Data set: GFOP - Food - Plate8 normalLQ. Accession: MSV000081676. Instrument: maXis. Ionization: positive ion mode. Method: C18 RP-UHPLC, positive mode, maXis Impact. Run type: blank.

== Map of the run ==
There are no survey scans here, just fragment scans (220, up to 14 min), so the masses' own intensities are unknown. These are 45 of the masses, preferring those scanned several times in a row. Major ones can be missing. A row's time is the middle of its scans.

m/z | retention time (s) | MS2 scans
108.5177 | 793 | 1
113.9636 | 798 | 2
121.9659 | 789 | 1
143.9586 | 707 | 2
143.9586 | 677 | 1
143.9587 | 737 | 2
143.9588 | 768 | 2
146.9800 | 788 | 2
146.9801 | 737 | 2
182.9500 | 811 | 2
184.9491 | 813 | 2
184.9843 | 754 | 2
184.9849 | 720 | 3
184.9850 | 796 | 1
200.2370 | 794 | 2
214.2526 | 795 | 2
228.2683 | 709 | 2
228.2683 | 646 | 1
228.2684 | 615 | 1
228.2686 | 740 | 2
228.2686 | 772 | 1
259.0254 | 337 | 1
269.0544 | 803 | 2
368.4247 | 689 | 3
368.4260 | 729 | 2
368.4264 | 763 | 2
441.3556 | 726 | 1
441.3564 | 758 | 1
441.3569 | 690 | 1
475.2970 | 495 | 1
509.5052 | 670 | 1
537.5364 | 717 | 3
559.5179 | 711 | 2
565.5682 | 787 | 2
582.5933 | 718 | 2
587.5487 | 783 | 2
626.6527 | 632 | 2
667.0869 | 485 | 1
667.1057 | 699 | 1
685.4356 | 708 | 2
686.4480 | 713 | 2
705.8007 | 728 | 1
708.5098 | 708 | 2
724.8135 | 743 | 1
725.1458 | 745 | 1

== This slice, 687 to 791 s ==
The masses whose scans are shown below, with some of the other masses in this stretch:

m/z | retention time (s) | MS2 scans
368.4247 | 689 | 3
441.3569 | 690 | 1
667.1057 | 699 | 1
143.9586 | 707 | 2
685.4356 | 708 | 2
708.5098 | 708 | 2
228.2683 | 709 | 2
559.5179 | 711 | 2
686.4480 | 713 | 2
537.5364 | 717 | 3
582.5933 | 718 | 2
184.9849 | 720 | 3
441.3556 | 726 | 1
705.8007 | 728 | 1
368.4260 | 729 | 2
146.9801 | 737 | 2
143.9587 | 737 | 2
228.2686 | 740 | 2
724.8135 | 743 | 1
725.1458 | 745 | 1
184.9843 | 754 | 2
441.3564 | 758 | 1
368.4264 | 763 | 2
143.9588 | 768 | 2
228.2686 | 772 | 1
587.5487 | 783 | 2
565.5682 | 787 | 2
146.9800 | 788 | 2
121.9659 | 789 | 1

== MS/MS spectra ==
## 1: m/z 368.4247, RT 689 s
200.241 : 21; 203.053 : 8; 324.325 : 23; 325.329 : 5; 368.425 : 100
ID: Best ion formula, uncertain: C25H54N+.

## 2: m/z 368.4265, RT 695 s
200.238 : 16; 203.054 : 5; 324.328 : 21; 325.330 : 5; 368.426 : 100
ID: Best ion formula, uncertain: C25H54N+.

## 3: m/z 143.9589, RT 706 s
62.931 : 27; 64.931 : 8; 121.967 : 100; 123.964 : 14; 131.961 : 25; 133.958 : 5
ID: Reads as inorganic or metal-containing ion.

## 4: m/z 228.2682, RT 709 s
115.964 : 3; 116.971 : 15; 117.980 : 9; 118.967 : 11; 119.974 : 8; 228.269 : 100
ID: Reads as inorganic or metal-containing ion.

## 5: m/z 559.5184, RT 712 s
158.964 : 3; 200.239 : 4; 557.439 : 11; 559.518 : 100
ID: Composition C34H68N2NaO2+; not identified further. This ion alone may not settle the call.

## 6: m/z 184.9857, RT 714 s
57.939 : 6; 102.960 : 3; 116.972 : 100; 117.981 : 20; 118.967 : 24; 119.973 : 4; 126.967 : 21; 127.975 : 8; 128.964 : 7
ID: Reads as inorganic or metal-containing ion.

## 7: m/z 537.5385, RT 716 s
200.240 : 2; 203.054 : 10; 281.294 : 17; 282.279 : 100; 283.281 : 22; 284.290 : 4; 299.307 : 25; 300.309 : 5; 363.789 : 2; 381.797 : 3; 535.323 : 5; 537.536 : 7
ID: [M+H]+ of C34H68N2O2; a weak lead is N-[2-(hexadecanoylamino)ethyl]hexadecanamide, CCCCCCCCCCCCCCCC(=O)NCCNC(=O)CCCCCCCCCCCCCCC or something close to it. Class: Fatty Acyls.
Chance of each structure for C34H68N2O2 [M+H]+: 38% N-[2-(hexadecanoylamino)ethyl]hexadecanamide, CCCCCCCCCCCCCCCC(=O)NCCNC(=O)CCCCCCCCCCCCCCC | 62% none of these
Assigned peaks: 281.294 = C18H37N2+ | 282.279 = C18H36NO+ | 299.307 = C18H39N2O+ | 537.536 = C34H69N2O2+ precursor

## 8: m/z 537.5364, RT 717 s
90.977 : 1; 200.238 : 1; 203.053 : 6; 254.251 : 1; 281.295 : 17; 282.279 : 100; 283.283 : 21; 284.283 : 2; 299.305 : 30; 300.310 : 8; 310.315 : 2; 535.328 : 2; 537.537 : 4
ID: [M+H]+ of C34H68N2O2; a weak lead is N-[2-(hexadecanoylamino)ethyl]hexadecanamide, CCCCCCCCCCCCCCCC(=O)NCCNC(=O)CCCCCCCCCCCCCCC or something close to it.
Assigned peaks: 281.295 = C18H37N2+ | 282.279 = C18H36NO+ | 299.305 = C18H39N2O+ | 537.537 = C34H69N2O2+ precursor

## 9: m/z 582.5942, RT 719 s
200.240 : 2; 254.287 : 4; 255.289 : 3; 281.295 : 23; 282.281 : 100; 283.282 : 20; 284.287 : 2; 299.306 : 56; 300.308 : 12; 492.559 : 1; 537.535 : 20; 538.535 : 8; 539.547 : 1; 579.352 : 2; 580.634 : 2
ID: [M+NH4]+ of C36H72N2O2; probably N-[2-(hexadecanoylamino)ethyl]octadecanamide, CCCCCCCCCCCCCCCCCC(=O)NCCNC(=O)CCCCCCCCCCCCCCC or a near isomer.
Assigned peaks: 281.295 = C18H37N2+ | 282.281 = C18H36NO+ | 299.306 = C18H39N2O+ | 537.535 = C34H69N2O2+ (loss of C2H7N)

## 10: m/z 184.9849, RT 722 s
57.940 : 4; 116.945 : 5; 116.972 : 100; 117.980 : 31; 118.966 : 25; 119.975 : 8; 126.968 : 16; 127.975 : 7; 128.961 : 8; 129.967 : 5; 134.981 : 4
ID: Reads as inorganic or metal-containing ion.

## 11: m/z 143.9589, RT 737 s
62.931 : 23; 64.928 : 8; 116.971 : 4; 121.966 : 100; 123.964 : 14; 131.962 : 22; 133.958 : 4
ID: Reads as inorganic or metal-containing ion.

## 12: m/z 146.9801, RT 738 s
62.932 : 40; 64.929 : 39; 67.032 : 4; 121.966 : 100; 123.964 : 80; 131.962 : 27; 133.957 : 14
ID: Reads as inorganic or metal-containing ion.

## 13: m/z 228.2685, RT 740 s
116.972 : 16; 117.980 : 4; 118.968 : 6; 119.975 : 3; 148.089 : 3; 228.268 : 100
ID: Reads as inorganic or metal-containing ion.

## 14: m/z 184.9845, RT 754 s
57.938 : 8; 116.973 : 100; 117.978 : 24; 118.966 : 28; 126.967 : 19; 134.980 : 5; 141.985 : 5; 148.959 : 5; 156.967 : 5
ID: Reads as inorganic or metal-containing ion.

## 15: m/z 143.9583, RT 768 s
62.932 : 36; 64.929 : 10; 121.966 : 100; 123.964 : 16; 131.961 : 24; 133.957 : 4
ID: Reads as inorganic or metal-containing ion.

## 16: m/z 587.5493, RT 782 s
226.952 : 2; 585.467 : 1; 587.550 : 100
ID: Composition C36H72N2NaO2+; not identified further. This ion alone may not settle the call.

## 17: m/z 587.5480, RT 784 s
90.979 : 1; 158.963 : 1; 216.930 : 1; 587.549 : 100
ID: Composition C36H72N2NaO2+; not identified further. This ion alone may not settle the call.

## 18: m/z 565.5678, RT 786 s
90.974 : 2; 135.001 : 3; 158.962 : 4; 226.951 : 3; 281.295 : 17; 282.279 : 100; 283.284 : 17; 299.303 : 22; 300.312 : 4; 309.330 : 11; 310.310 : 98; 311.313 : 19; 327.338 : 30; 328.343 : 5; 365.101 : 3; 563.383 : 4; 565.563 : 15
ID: [M+H]+ of C36H72N2O2; a weak lead is N-[2-(hexadecanoylamino)ethyl]octadecanamide, CCCCCCCCCCCCCCCCCC(=O)NCCNC(=O)CCCCCCCCCCCCCCC or something close to it.
Assigned peaks: 281.295 = C18H37N2+ | 282.279 = C18H36NO+ | 310.310 = C20H40NO+ | 327.338 = C20H43N2O+ | 565.563 = C36H73N2O2+ precursor

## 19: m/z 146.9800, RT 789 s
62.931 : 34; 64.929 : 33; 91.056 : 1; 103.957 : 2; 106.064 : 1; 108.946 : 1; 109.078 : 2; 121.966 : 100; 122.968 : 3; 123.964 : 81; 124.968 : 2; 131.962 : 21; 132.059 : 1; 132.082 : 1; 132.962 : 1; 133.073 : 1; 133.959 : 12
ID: Reads as inorganic or metal-containing ion.

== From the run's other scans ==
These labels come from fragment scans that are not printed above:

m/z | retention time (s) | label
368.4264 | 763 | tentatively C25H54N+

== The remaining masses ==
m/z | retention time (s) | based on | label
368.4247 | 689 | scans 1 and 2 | tentatively C25H54N+
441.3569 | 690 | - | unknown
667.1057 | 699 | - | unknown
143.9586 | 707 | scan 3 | probably an inorganic or metal-containing ion
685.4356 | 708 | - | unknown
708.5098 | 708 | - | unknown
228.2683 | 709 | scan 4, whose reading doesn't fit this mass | unknown
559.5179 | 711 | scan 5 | probably C34H68N2NaO2+
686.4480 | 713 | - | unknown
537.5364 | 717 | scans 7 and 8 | tentatively N-[2-(hexadecanoylamino)ethyl]hexadecanamide or an isomer, C34H68N2O2 [M+H]+, usually a lab contaminant
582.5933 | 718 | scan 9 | likely N-[2-(hexadecanoylamino)ethyl]octadecanamide or an isomer, C36H72N2O2 [M+NH4]+, usually a lab contaminant
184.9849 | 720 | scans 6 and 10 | probably an inorganic or metal-containing ion
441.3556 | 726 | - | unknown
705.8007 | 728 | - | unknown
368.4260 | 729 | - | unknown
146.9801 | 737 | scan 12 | probably an inorganic or metal-containing ion
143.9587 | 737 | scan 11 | probably an inorganic or metal-containing ion
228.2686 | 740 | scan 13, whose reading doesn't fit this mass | unknown
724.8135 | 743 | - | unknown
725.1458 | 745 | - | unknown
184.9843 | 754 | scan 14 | probably an inorganic or metal-containing ion
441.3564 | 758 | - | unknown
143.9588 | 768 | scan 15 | probably an inorganic or metal-containing ion
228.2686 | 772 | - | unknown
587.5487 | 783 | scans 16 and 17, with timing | probably [M+Na]+ of the molecule that gives 565.5682 (tentatively N-[2-(hexadecanoylamino)ethyl]octadecanamide or an isomer), usually a lab contaminant
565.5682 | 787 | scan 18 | tentatively N-[2-(hexadecanoylamino)ethyl]octadecanamide or an isomer, C36H72N2O2 [M+H]+, usually a lab contaminant
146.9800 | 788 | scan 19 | probably an inorganic or metal-containing ion
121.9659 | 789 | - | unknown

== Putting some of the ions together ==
- At 787 s, 2 masses probably come from one molecule, tentatively N-[2-(hexadecanoylamino)ethyl]octadecanamide or an isomer (C36H72N2O2), usually a lab contaminant: 565.5682 [M+H]+ and 587.5487 [M+Na]+.